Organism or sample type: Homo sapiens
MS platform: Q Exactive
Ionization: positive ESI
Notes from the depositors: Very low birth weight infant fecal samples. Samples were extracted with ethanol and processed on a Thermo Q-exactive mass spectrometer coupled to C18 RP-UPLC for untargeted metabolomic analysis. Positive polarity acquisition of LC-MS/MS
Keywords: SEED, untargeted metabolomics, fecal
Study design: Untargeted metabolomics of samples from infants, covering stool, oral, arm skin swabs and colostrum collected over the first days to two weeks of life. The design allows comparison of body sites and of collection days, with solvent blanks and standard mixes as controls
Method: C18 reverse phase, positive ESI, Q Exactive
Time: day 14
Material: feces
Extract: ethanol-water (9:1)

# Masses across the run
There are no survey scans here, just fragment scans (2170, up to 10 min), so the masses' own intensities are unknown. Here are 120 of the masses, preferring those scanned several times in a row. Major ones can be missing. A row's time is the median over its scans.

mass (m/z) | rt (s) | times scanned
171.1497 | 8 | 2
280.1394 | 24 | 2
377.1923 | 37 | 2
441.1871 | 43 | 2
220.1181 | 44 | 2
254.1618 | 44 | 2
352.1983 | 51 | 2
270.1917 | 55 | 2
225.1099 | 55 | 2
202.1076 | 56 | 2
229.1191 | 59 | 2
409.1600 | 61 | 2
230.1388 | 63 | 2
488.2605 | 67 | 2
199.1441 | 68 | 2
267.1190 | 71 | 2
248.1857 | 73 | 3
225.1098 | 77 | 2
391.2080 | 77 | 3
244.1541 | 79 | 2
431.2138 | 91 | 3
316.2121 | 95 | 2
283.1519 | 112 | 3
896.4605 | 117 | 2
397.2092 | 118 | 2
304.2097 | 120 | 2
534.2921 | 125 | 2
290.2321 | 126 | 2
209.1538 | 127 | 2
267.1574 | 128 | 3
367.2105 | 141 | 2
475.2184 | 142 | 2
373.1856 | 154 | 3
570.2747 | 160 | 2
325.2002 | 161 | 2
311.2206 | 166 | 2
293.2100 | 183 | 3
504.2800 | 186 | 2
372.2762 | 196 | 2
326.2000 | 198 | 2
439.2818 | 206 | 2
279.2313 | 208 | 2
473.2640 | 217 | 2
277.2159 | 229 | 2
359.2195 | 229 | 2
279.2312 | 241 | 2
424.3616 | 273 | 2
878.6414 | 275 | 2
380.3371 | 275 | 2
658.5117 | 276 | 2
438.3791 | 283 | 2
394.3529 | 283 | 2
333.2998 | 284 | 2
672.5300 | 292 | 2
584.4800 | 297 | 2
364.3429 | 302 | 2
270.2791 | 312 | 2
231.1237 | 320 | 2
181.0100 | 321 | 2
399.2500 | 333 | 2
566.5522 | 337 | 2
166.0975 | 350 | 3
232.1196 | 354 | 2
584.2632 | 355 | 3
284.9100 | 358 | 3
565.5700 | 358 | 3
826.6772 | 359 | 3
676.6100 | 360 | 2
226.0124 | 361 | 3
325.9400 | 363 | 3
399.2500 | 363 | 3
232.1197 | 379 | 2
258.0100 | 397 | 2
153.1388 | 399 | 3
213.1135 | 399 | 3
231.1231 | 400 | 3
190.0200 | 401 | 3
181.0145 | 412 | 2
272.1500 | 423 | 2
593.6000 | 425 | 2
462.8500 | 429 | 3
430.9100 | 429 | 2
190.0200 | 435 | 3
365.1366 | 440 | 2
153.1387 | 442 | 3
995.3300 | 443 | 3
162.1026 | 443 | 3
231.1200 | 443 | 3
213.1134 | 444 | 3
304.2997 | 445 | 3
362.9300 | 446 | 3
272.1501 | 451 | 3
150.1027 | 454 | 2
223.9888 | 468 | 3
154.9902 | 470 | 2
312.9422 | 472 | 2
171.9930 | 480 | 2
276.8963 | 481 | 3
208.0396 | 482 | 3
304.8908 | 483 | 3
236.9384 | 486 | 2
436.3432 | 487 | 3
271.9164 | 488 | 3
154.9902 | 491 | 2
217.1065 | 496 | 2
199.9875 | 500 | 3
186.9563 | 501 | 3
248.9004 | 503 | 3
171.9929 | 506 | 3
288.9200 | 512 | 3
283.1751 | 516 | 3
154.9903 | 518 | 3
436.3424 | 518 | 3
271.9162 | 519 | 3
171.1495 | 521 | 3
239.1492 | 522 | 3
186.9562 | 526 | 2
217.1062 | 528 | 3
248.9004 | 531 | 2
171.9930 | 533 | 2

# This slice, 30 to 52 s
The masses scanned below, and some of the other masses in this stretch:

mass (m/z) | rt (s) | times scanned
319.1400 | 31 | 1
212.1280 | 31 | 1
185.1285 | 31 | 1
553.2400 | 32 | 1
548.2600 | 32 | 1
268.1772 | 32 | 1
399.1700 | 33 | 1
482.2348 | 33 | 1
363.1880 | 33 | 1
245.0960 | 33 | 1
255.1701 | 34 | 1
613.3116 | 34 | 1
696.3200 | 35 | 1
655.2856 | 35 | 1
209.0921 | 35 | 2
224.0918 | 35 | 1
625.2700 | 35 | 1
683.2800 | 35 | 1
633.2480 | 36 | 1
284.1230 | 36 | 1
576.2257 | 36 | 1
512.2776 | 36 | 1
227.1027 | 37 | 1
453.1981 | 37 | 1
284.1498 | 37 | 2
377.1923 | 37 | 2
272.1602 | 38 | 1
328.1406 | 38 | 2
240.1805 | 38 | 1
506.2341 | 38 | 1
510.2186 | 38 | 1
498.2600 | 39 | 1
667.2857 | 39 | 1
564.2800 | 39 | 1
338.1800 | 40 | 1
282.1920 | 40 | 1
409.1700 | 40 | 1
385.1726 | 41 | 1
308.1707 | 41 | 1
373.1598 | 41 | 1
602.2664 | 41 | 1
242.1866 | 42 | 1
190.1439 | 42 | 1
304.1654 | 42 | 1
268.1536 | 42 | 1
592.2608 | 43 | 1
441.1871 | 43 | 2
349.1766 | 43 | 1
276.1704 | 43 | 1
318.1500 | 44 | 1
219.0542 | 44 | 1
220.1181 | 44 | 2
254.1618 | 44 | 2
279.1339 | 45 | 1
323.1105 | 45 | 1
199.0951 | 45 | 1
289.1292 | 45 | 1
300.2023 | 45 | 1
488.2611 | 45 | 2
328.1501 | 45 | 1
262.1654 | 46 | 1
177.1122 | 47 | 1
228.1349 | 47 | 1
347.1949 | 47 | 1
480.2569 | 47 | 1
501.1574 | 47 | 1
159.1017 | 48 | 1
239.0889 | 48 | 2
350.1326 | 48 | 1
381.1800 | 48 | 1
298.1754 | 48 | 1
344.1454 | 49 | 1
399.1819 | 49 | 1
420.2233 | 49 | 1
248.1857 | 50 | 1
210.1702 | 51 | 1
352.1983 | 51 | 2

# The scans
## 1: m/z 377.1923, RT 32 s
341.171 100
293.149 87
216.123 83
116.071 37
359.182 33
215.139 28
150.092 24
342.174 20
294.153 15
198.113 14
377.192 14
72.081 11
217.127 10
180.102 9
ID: C16H29N2O8+; most likely C16H28N2O8 as [M+H]+. No structure assigned. Estimated probability 0.90. Class: Carboxylic acids and derivatives.
Annotated peaks: 72.081 C4H10N+; 116.071 C5H10NO2+; 150.092 C9H12NO+; 180.102 C10H14NO2+ (loss of C6H15NO6); 198.113 C10H16NO3+ (loss of C6H13NO5); 215.139 C10H19N2O3+ (loss of C6H10O5); 216.123 C10H18NO4+ (loss of C6H11NO4); 293.149 C15H21N2O4+; 341.171 C16H25N2O6+ (loss of 2 H2O); 359.182 C16H27N2O7+ (loss of H2O); 377.192 C16H29N2O8+ precursor
Ranked candidates for C16H28N2O8 [M+H]+: CC(C)C(NCC(=O)C(O)C(O)C(O)CO)C(=O)N1CCCC1C(=O)O (in silico): 9%; CC(C)C(NCC1(O)OC(CO)C(O)C1O)C(=O)N1CCCC1C(=O)O (in silico): 5%; not listed: 86%

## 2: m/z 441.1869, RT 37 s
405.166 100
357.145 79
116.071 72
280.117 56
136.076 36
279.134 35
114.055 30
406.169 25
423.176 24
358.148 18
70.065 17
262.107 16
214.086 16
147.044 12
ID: C20H29N2O9+; most likely C20H28N2O9 as [M+H]+. No structure assigned. Estimated probability 0.80.
Annotated peaks: 70.065 C4H8N+; 114.055 C5H8NO2+; 116.071 C5H10NO2+; 136.076 C8H10NO+; 147.044 C9H7O2+; 214.086 C13H12NO2+; 262.107 C14H16NO4+ (loss of C6H13NO5); 279.134 C14H19N2O4+ (loss of C6H10O5); 280.117 C14H18NO5+ (loss of C6H11NO4); 357.145 C19H21N2O5+; 405.166 C20H25N2O7+ (loss of 2 H2O); 423.176 C20H27N2O8+ (loss of H2O)
Ranked candidates for C20H28N2O9 [M+H]+: O=C(CNC(Cc1ccc(O)cc1)C(=O)N1CCCC1C(=O)O)C(O)C(O)C(O)CO (in silico): 9%; O=C(O)C1CCCN1C(=O)C(Cc1ccc(O)cc1)NCC1(O)OC(CO)C(O)C1O (in silico): 5%; not listed: 86%

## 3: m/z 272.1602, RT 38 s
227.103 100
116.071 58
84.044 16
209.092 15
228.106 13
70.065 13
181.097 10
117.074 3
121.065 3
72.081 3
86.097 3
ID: Neutral losses: C2H7N to 227.103, C3H9NO2 to 181.097. Formula candidates: C12H22N3O4+, score 0.88. Top candidate: [M+H]+ of C12H21N3O4. Under C12H22N3O4+: peaks explained: 227.103 C10H15N2O4+, 209.092 C10H13N2O3+, 181.097 C9H13N2O2+, 116.071 C5H10NO2+, 84.044 C4H6NO+, 70.065 C4H8N+. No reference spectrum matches.

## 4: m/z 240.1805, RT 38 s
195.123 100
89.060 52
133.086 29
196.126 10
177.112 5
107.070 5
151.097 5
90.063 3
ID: [M+NH4]+ of C10H22O5, probably 3,6,9,12-Tetraoxatetradecan-1-ol, CCOCCOCCOCCOCCO. Estimated probability 0.73. Class: Organooxygen compounds.
Annotated peaks: 89.060 C4H9O2+; 107.070 C4H11O3+ (piece *OCCOCCO); 151.097 C6H15O4+ (piece *OCCOCCOCCO); 177.112 C8H17O4+; 195.123 C8H19O5+ (loss of C2H7N)
Ranked candidates for C10H22O5 [M+NH4]+: 3,6,9,12-Tetraoxatetradecan-1-ol, CCOCCOCCOCCOCCO: 73%; not listed: 27%

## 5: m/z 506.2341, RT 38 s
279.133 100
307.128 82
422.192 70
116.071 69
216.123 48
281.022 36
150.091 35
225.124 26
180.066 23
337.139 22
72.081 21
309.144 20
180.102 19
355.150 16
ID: Ion formula probably C21H36N3O11+. A better scan would help confirm this. Estimated probability 0.83.
Annotated peaks: 72.081 C4H10N+; 116.071 C5H10NO2+; 150.091 C9H12NO+; 180.066 C9H10NO3+; 180.102 C10H14NO2+; 216.123 C10H18NO4+; 225.124 C11H17N2O3+; 279.133 C14H19N2O4+; 309.144 C15H21N2O5+ (loss of C6H15NO6); 355.150 C16H23N2O7+ (loss of C5H13NO4); 422.192 C20H28N3O7+

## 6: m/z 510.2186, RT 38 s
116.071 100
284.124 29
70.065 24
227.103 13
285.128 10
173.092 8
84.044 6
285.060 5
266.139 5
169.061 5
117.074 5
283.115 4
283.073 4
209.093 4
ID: Ion formula probably C21H36NO13+. Another ion of the same compound would help confirm this. Estimated probability 0.61.
Annotated peaks: 70.065 C4H8N+; 84.044 C4H6NO+; 116.071 C5H10NO2+; 266.139 C14H20NO4+; 284.124 C14H20O6+•

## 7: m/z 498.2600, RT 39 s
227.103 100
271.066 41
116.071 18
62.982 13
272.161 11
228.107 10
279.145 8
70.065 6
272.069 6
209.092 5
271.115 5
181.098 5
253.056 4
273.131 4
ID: Small ions: 116.071 C5H10NO2+, 70.065 C4H8N+. No confident formula. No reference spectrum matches.

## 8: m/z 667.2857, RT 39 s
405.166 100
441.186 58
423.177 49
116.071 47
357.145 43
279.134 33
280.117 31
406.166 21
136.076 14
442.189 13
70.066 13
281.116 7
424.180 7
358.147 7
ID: Small ions: 116.071 C5H10NO2+, 70.066 C4H8N+. No confident formula. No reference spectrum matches.

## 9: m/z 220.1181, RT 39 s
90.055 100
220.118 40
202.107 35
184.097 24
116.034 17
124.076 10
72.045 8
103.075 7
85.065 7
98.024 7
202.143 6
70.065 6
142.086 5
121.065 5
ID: [M+H]+, C9H17NO5, CC(C)(CO)C(O)C(=O)NCCC(=O)O, pantothenic acid [level 2]. Compound class: Organic oxygen compounds / Organooxygen compounds.
Annotated peaks: 72.045 C3H6NO+ (loss of C6H12O4); 85.065 C5H9O+ (loss of C4H9NO4); 90.055 C3H8NO2+ (loss of C6H10O3); 98.024 C4H4NO2+; 103.075 C5H11O2+ (piece *C(O)C(C)(C)CO); 116.034 C4H6NO3+ (piece *C(=O)NCCC(=O)O); 124.076 C7H10NO+; 142.086 C7H12NO2+ (loss of C2H6O3); 184.097 C9H14NO3+ (loss of 2 H2O); 202.107 C9H16NO4+ (loss of H2O); 220.118 C9H18NO5+ precursor

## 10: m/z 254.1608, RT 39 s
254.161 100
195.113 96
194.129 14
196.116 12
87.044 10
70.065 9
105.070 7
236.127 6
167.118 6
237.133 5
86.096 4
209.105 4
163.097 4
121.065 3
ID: Tentatively Verpacamide A, NC(N)=NCCCC1NC(=O)C2CCCN2C1=O or a related isomer (C11H19N5O2, [M+H]+). Estimated probability 0.56. Class: Carboxylic acids and derivatives.
Annotated peaks: 70.065 C4H8N+ (loss of C7H12N4O2); 86.096 C5H12N+ (loss of C6H8N4O2); 87.044 C4H7O2+ (loss of C7H13N5); 105.070 C8H9+ (loss of C3H11N5O2); 167.118 C9H15N2O+ (loss of C2H5N3O); 194.129 C10H16N3O+ (loss of CH4N2O); 195.113 C10H15N2O2+ (loss of CH5N3); 209.105 C9H13N4O2+ (loss of C2H7N); 237.133 C11H17N4O2+ (loss of NH3); 254.161 C11H20N5O2+ precursor

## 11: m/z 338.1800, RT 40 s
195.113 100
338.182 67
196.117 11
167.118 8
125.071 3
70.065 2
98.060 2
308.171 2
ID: Ion formula probably C15H24N5O4+. Estimated probability 0.78.
Annotated peaks: 167.118 C9H15N2O+ (loss of C6H9N3O3); 195.113 C10H15N2O2+ (loss of C5H9N3O2); 338.182 C15H24N5O4+ precursor

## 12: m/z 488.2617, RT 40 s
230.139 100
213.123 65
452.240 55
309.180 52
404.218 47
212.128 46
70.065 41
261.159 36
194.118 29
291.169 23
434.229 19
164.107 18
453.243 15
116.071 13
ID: C22H38N3O9+; most likely C22H37N3O9 as [M+H]+. No structure assigned. Estimated probability 0.83.
Annotated peaks: 70.065 C4H8N+; 116.071 C5H10NO2+; 164.107 C10H14NO+; 194.118 C11H16NO2+; 212.128 C11H18NO3+; 213.123 C10H17N2O3+; 230.139 C11H20NO4+; 261.159 C15H21N2O2+; 291.169 C16H23N2O3+ (loss of C6H15NO6); 309.180 C16H25N2O4+ (loss of C6H13NO5); 404.218 C21H30N3O5+; 434.229 C22H32N3O6+ (loss of 3 H2O); 452.240 C22H34N3O7+ (loss of 2 H2O)
Ranked candidates for C22H37N3O9 [M+H]+: CC(C)CC(NCC(=O)C(O)C(O)C(O)CO)C(=O)N1CCCC1C(=O)N1CCCC1C(=O)O (in silico): 9%; CCC(C)C(NCC(=O)C(O)C(O)C(O)CO)C(=O)N1CCCC1C(=O)N1CCCC1C(=O)O (in silico): 5%; not listed: 86%

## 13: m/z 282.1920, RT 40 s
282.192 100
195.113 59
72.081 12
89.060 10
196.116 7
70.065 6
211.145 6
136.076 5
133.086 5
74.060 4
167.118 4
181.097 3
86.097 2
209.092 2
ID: Small ions: 89.060 C4H9O2+, 74.060 C3H8NO+, 72.081 C4H10N+, 70.065 C4H8N+. No confident formula. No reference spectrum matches.

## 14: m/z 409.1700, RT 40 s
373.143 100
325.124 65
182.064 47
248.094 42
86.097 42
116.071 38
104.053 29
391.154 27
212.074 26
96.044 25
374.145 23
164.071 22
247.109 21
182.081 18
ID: Small ions: 116.071 C5H10NO2+, 86.097 C5H12N+. No confident formula. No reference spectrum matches.

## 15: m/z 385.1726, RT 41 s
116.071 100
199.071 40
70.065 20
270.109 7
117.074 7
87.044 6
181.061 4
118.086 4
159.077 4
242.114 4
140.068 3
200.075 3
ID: C16H25N4O7+; most likely C16H24N4O7 as [M+H]+. No structure assigned. Estimated probability 0.76.
Annotated peaks: 70.065 C4H8N+; 87.044 C4H7O2+; 116.071 C5H10NO2+; 118.086 C5H12NO2+; 159.077 C6H11N2O3+; 181.061 C8H9N2O3+; 199.071 C8H11N2O4+ (loss of C8H14N2O3); 242.114 C10H16N3O4+ (loss of C6H9NO3); 270.109 C11H16N3O5+ (loss of C5H9NO2)

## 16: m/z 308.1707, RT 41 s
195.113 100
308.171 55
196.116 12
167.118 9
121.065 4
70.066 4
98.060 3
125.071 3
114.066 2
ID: C14H22N5O3+; most likely C14H21N5O3 as [M+H]+. No structure assigned. Estimated probability 0.80.
Annotated peaks: 167.118 C9H15N2O+ (loss of C5H7N3O2); 195.113 C10H15N2O2+ (loss of C4H7N3O); 308.171 C14H22N5O3+ precursor

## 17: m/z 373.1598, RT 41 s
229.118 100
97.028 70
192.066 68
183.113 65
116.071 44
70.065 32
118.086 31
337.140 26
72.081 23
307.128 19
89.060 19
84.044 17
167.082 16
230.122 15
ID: Ion formula probably C16H25N2O8+. Estimated probability 0.80.
Annotated peaks: 70.065 C4H8N+; 72.081 C4H10N+; 84.044 C4H6NO+; 89.060 C4H9O2+; 97.028 C5H5O2+; 116.071 C5H10NO2+; 118.086 C5H12NO2+; 167.082 C8H11N2O2+; 183.113 C9H15N2O2+ (loss of C7H10O6); 192.066 C10H10NO3+ (loss of C6H15NO5); 229.118 C10H17N2O4+ (loss of C6H8O4); 307.128 C15H19N2O5+; 337.140 C16H21N2O6+ (loss of 2 H2O)

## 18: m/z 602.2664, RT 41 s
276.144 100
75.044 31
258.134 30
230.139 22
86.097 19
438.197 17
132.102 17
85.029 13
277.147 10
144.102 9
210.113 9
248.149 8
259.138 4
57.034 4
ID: C24H44NO16+; most likely C24H43NO16 as [M+H]+. No structure assigned. Estimated probability 0.80.
Annotated peaks: 75.044 C3H7O2+; 85.029 C4H5O2+; 86.097 C5H12N+; 132.102 C6H14NO2+; 144.102 C7H14NO2+; 210.113 C11H16NO3+; 230.139 C11H20NO4+; 248.149 C11H22NO5+; 258.134 C12H20NO5+; 276.144 C12H22NO6+; 438.197 C18H32NO11+ (loss of C6H12O5)

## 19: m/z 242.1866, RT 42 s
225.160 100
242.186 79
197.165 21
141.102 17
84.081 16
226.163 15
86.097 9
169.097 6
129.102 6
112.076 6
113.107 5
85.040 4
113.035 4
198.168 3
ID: C12H24N3O2+; most likely C12H23N3O2 as [M+H]+. No structure assigned. Estimated probability 0.74.
Annotated peaks: 84.081 C5H10N+ (loss of C7H14N2O2); 85.040 C3H5N2O+ (loss of C9H19NO); 86.097 C5H12N+ (loss of C7H12N2O2); 112.076 C6H10NO+ (loss of C6H14N2O); 113.035 C4H5N2O2+ (loss of C8H19N); 113.107 C6H13N2+ (loss of C6H11NO2); 129.102 C6H13N2O+ (loss of C6H11NO); 141.102 C7H13N2O+ (loss of C5H11NO); 169.097 C8H13N2O2+ (loss of C4H11N); 197.165 C11H21N2O+ (loss of CH3NO); 225.160 C12H21N2O2+ (loss of NH3); 242.186 C12H24N3O2+ precursor
Ranked candidates for C12H23N3O2 [M+H]+: 3-(4-aminobutyl)-6-(2-methylpropyl)piperazine-2,5-dione, CC(C)CC1NC(=O)C(CCCCN)NC1=O: 40%; 3-(4-aminobutyl)-6-[(2S)-butan-2-yl]piperazine-2,5-dione, CCC(C)C1NC(=O)C(CCCCN)NC1=O (in silico): 10%; not listed: 50%

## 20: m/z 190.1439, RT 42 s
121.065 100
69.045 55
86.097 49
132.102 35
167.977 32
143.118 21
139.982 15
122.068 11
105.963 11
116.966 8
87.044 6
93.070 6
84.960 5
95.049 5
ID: Ion formula probably C9H20NO3+. Some main peaks are unassigned, so the spectrum may be mixed.

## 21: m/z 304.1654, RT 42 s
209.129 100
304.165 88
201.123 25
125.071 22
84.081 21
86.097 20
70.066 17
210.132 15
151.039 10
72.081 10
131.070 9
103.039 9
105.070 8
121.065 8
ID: Ion formula probably C16H22N3O3+. Estimated probability 0.51.
Annotated peaks: 70.066 C4H8N+; 72.081 C4H10N+; 84.081 C5H10N+; 86.097 C5H12N+; 103.039 C4H7O3+; 105.070 C8H9+ (loss of C8H13N3O3); 121.065 C8H9O+ (loss of C8H13N3O2); 125.071 C6H9N2O+ (loss of C10H13NO2); 131.070 C6H11O3+ (loss of C10H11N3); 151.039 C8H7O3+ (loss of C8H15N3); 201.123 C9H17N2O3+ (loss of C7H5N); 209.129 C11H17N2O2+ (loss of C5H5NO); 304.165 C16H22N3O3+ precursor

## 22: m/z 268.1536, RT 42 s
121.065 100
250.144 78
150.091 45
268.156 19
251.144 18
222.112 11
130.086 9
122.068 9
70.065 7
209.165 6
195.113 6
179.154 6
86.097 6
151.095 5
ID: Ion formula probably C14H22NO4+. Estimated probability 0.66.
Annotated peaks: 70.065 C4H8N+ (loss of C10H14O4); 86.097 C5H12N+ (loss of C9H10O4); 121.065 C8H9O+ (loss of C6H13NO3); 130.086 C6H12NO2+ (loss of C8H10O2); 150.091 C9H12NO+ (loss of C5H10O3); 222.112 C12H16NO3+ (loss of C2H6O); 250.144 C14H20NO3+ (loss of H2O); 268.156 C14H22NO4+ precursor

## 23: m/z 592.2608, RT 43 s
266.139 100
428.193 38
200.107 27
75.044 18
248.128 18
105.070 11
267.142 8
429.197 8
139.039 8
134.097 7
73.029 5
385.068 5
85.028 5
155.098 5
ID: C26H42NO14+; most likely C26H41NO14 as [M+H]+. No structure assigned. Estimated probability 0.98. Class: Organooxygen compounds.
Annotated peaks: 73.029 C3H5O2+; 75.044 C3H7O2+; 85.028 C4H5O2+; 105.070 C8H9+; 134.097 C9H12N+; 139.039 C7H7O3+; 200.107 C13H14NO+; 248.128 C14H18NO3+; 266.139 C14H20NO4+; 428.193 C20H30NO9+ (loss of C6H12O5)

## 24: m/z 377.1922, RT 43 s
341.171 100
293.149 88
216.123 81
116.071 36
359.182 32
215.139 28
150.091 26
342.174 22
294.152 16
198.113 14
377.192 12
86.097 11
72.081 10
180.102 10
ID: C16H29N2O8+; most likely C16H28N2O8 as [M+H]+. No structure assigned. Estimated probability 0.89. Class: Carboxylic acids and derivatives.
Annotated peaks: 72.081 C4H10N+; 86.097 C5H12N+; 116.071 C5H10NO2+; 150.091 C9H12NO+; 180.102 C10H14NO2+ (loss of C6H15NO6); 198.113 C10H16NO3+ (loss of C6H13NO5); 215.139 C10H19N2O3+ (loss of C6H10O5); 216.123 C10H18NO4+ (loss of C6H11NO4); 293.149 C15H21N2O4+; 341.171 C16H25N2O6+ (loss of 2 H2O); 359.182 C16H27N2O7+ (loss of H2O); 377.192 C16H29N2O8+ precursor
Ranked candidates for C16H28N2O8 [M+H]+: CC(C)C(NCC(=O)C(O)C(O)C(O)CO)C(=O)N1CCCC1C(=O)O (in silico): 9%; CC(C)C(NCC1(O)OC(CO)C(O)C1O)C(=O)N1CCCC1C(=O)O (in silico): 5%; not listed: 86%

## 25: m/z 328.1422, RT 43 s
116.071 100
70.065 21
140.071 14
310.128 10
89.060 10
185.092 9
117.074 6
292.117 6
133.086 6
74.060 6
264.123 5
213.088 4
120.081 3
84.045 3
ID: Small ions: 116.071 C5H10NO2+, 89.060 C4H9O2+, 74.060 C3H8NO+, 70.065 C4H8N+. Formula candidates: C15H23ClN3O3+, score 0.18. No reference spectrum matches.

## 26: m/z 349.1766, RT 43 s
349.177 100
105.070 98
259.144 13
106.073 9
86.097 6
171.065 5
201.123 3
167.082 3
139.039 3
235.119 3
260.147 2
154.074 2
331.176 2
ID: Formula candidates: C18H25N2O5+, score 0.55. Top candidate: [M+H]+ of C18H24N2O5. Under C18H25N2O5+: fragment formulas: 259.144 C15H19N2O2+, 171.065 C8H11O4+, 105.070 C8H9+, 86.097 C5H12N+. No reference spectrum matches.

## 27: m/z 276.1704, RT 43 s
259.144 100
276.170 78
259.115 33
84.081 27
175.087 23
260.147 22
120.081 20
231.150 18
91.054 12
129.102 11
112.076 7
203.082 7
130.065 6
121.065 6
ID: Composition C15H22N3O2+; not identified further. Estimated probability 1.00. Class: Carboxylic acids and derivatives.
Annotated peaks: 84.081 C5H10N+ (loss of C10H12N2O2); 91.054 C7H7+ (loss of C8H15N3O2); 112.076 C6H10NO+ (loss of C9H12N2O); 120.081 C8H10N+ (loss of C7H12N2O2); 121.065 C8H9O+ (loss of C7H13N3O); 129.102 C6H13N2O+ (loss of C9H9NO); 130.065 C9H8N+ (loss of C6H14N2O2); 175.087 C10H11N2O+ (loss of C5H11NO); 203.082 C11H11N2O2+ (loss of C4H11N); 231.150 C14H19N2O+ (loss of CH3NO); 259.144 C15H19N2O2+ (loss of NH3); 276.170 C15H22N3O2+ precursor
Ranked candidates for C15H21N3O2 [M+H]+: 3-(4-aminobutyl)-6-benzylpiperazine-2,5-dione, NCCCCC1NC(=O)C(Cc2ccccc2)NC1=O: 41%; not listed: 59%

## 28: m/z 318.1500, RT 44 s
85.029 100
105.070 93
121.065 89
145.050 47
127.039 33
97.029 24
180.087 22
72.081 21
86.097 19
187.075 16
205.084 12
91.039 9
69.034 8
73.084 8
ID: Small ions: 105.070 C8H9+, 91.039 C3H7O3+, 86.097 C5H12N+, 85.029 C4H5O2+, 72.081 C4H10N+, 69.034 C4H5O+. Formula candidates: C18H21FNO3+, score 0.27. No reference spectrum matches.

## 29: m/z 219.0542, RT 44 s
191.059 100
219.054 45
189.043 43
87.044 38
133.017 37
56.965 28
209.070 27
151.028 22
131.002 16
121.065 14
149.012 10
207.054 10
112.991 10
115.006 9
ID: Reads as calcium adduct ion (CaC7H15O5+). A better scan would help confirm this. Estimated probability 0.95.

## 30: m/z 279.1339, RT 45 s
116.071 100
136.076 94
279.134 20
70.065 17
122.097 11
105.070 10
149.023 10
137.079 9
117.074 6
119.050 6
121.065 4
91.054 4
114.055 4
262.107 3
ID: tyrosyl-proline, C14H18N2O4, [M+H]+, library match (level 2). SMILES NC(Cc1ccc(O)cc1)C(=O)N1CCCC1C(=O)O. Belongs to Organic acids and derivatives > Carboxylic acids and derivatives.
Annotated peaks: 70.065 C4H8N+ pyrrolinium (proline/pyrrolidine immonium); 91.054 C7H7+ benzyl/tropylium; 114.055 C5H8NO2+ (piece *N1CCCC1C(=O)O); 116.071 C5H10NO2+ (piece *N1CCCC1C(=O)O); 119.050 C8H7O+ (loss of C6H12N2O3); 121.065 C8H9O+ (loss of C6H10N2O3); 136.076 C8H10NO+ tyrosine immonium; 149.023 C8H5O3+ (loss of C6H14N2O); 262.107 C14H16NO4+ (loss of NH3); 279.134 C14H19N2O4+ precursor

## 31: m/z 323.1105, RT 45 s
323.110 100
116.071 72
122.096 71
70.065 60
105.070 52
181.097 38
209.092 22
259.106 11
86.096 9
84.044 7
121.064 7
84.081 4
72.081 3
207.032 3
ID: Small ions: 122.096 C8H12N+, 116.071 C5H10NO2+, 105.070 C8H9+, 86.096 C5H12N+, 84.081 C5H10N+, 84.044 C4H6NO+, 70.065 C4H8N+. Formula candidates: C11H19N2O9+, score 0.11. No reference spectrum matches.

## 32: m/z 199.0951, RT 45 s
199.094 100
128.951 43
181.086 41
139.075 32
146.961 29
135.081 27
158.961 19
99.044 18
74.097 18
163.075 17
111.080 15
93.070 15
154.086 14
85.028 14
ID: Neutral losses: H2O to 181.086. Small ions: 93.070 C7H9+, 85.028 C4H5O2+. No confident formula. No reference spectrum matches.

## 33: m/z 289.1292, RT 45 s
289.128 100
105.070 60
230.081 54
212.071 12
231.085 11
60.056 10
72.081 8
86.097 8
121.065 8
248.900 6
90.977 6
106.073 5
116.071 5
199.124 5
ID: Ion formula probably C14H17N4O3+. A better scan would help confirm this. Estimated probability 0.71.
Annotated peaks: 72.081 C4H10N+; 86.097 C5H12N+; 105.070 C8H9+ (loss of C6H8N4O3); 116.071 C5H10NO2+ (loss of C9H7N3O); 121.065 C8H9O+ (loss of C6H8N4O2); 199.124 C13H15N2+ (loss of CH2N2O3); 212.071 C13H10NO2+ (loss of CH7N3O); 230.081 C13H12NO3+ (loss of CH5N3); 289.128 C14H17N4O3+ precursor
Ranked candidates for C14H16N4O3 [M+H]+: Piromidic acid, CCn1cc(C(=O)O)c(=O)c2cnc(N3CCCC3)nc21: 22%; not listed: 78%

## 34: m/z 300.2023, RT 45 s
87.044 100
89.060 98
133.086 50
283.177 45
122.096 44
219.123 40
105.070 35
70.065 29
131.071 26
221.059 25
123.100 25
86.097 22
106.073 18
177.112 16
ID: Composition C12H30NO7+; not identified further. Estimated probability 1.00. Class: Organooxygen compounds.
Annotated peaks: 87.044 C4H7O2+; 89.060 C4H9O2+; 105.070 C8H9+; 131.071 C6H11O3+; 133.086 C6H13O3+; 219.123 C10H19O5+; 283.177 C12H27O7+ (loss of NH3)

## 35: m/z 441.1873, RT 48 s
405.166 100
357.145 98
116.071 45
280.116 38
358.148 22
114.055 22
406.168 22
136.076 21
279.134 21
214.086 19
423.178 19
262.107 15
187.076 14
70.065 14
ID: C20H29N2O9+; most likely C20H28N2O9 as [M+H]+. No structure assigned. Estimated probability 0.80.
Annotated peaks: 70.065 C4H8N+; 114.055 C5H8NO2+; 116.071 C5H10NO2+; 136.076 C8H10NO+; 187.076 C12H11O2+; 214.086 C13H12NO2+; 262.107 C14H16NO4+ (loss of C6H13NO5); 279.134 C14H19N2O4+ (loss of C6H10O5); 280.116 C14H18NO5+ (loss of C6H11NO4); 357.145 C19H21N2O5+; 405.166 C20H25N2O7+ (loss of 2 H2O); 423.178 C20H27N2O8+ (loss of H2O)
Ranked candidates for C20H28N2O9 [M+H]+: O=C(CNC(Cc1ccc(O)cc1)C(=O)N1CCCC1C(=O)O)C(O)C(O)C(O)CO (in silico): 9%; O=C(O)C1CCCN1C(=O)C(Cc1ccc(O)cc1)NCC1(O)OC(CO)C(O)C1O (in silico): 5%; not listed: 86%

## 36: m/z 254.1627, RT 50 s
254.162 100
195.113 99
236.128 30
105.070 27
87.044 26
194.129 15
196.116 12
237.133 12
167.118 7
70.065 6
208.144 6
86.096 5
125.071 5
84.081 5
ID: C11H20N5O2+; most likely C11H19N5O2 as [M+H]+. No structure assigned. Estimated probability 0.72.
Annotated peaks: 70.065 C4H8N+ (loss of C7H12N4O2); 84.081 C5H10N+ (loss of C6H10N4O2); 86.096 C5H12N+ (loss of C6H8N4O2); 87.044 C4H7O2+ (loss of C7H13N5); 105.070 C8H9+ (loss of C3H11N5O2); 125.071 C6H9N2O+ (loss of C5H11N3O); 167.118 C9H15N2O+ (loss of C2H5N3O); 194.129 C10H16N3O+ (loss of CH4N2O); 195.113 C10H15N2O2+ (loss of CH5N3); 236.128 C11H16N4O2+•; 254.162 C11H20N5O2+ precursor
Ranked candidates for C11H19N5O2 [M+H]+: Verpacamide A, NC(N)=NCCCC1NC(=O)C2CCCN2C1=O: 39%; not listed: 61%

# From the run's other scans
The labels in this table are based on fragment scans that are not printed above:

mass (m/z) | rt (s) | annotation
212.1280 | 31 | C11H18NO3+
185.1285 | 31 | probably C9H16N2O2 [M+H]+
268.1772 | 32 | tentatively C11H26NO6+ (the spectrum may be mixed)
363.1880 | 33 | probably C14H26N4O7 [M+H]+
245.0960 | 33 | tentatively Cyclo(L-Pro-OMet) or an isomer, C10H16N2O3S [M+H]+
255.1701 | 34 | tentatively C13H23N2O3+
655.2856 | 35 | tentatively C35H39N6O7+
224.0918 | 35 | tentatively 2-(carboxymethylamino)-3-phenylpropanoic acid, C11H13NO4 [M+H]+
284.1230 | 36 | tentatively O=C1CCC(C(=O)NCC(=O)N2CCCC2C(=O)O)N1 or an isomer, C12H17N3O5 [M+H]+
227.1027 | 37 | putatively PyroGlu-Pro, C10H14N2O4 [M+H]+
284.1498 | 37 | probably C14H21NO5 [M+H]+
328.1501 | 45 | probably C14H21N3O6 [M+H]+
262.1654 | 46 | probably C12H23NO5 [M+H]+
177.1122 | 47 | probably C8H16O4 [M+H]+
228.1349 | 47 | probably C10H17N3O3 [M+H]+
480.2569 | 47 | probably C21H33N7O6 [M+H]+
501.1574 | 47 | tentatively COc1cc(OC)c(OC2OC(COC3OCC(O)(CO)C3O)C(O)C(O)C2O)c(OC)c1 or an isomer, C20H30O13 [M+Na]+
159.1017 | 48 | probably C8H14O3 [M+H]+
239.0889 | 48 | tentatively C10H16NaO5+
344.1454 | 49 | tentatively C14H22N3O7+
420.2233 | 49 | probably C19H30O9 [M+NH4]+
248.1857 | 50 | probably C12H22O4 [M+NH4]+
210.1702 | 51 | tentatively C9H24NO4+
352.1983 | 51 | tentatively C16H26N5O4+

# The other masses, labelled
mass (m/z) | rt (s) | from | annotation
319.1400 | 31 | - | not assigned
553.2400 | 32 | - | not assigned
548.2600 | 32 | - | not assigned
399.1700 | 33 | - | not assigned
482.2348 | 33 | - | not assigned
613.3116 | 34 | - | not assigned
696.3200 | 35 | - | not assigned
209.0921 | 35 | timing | probably [M+H-H2O]+ of the molecule that gives 227.1027 (putatively PyroGlu-Pro)
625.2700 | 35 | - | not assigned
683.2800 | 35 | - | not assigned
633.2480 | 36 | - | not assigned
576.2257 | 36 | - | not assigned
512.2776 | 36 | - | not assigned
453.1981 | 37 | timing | probably [2M+H]+ of the molecule that gives 227.1027 (putatively PyroGlu-Pro)
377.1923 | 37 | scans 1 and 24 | probably C16H28N2O8 [M+H]+
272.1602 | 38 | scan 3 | not assigned
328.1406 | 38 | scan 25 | not assigned
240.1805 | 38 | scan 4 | likely 3,6,9,12-Tetraoxatetradecan-1-ol, C10H22O5 [M+NH4]+, usually a lab contaminant
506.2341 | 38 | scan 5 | tentatively C21H36N3O11+
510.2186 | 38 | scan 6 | tentatively C21H36NO13+
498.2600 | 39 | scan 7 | not assigned
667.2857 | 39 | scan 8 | not assigned
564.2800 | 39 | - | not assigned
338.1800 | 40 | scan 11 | tentatively C15H24N5O4+
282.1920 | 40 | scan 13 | not assigned
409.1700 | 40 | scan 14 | not assigned
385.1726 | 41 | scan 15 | probably C16H24N4O7 [M+H]+
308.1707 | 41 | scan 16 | probably C14H21N5O3 [M+H]+
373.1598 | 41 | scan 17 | tentatively C16H25N2O8+
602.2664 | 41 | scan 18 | probably C24H43NO16 [M+H]+
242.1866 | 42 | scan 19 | probably C12H23N3O2 [M+H]+
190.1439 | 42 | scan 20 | tentatively C9H20NO3+ (the spectrum may be mixed)
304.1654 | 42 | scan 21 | tentatively C16H22N3O3+
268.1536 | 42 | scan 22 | tentatively C14H22NO4+
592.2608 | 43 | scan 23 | probably C26H41NO14 [M+H]+
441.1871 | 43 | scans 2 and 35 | probably C20H28N2O9 [M+H]+
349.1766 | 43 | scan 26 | not assigned
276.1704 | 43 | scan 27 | C15H22N3O2+
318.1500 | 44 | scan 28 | not assigned
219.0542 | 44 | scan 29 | probably a calcium adduct ion
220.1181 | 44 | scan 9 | putatively pantothenic acid, C9H17NO5 [M+H]+
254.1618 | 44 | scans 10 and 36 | tentatively Verpacamide A or an isomer, C11H19N5O2 [M+H]+
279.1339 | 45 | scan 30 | putatively tyrosyl-proline, C14H18N2O4 [M+H]+
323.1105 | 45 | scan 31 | not assigned
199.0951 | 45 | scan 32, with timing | probably [M+Na]+ of the molecule that gives 177.1122 (C8H16O4)
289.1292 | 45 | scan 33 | tentatively C14H17N4O3+
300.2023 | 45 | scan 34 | C12H30NO7+
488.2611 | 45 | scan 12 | probably C22H37N3O9 [M+H]+
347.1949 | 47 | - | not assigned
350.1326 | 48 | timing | probably [M+Na]+ of the molecule that gives 328.1501 (C14H21N3O6)
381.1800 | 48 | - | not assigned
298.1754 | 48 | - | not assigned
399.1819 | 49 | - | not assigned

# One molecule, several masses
- At 37 s, 3 masses probably come from one molecule, putatively PyroGlu-Pro (C10H14N2O4): 227.1027 [M+H]+, 209.0921 [M+H-H2O]+ and 453.1981 [2M+H]+.
- At 45 s, 2 masses probably come from one molecule, C14H21N3O6: 328.1501 [M+H]+ and 350.1326 [M+Na]+.
- At 47 s, 2 masses probably come from one molecule, C8H16O4: 177.1122 [M+H]+ and 199.0951 [M+Na]+.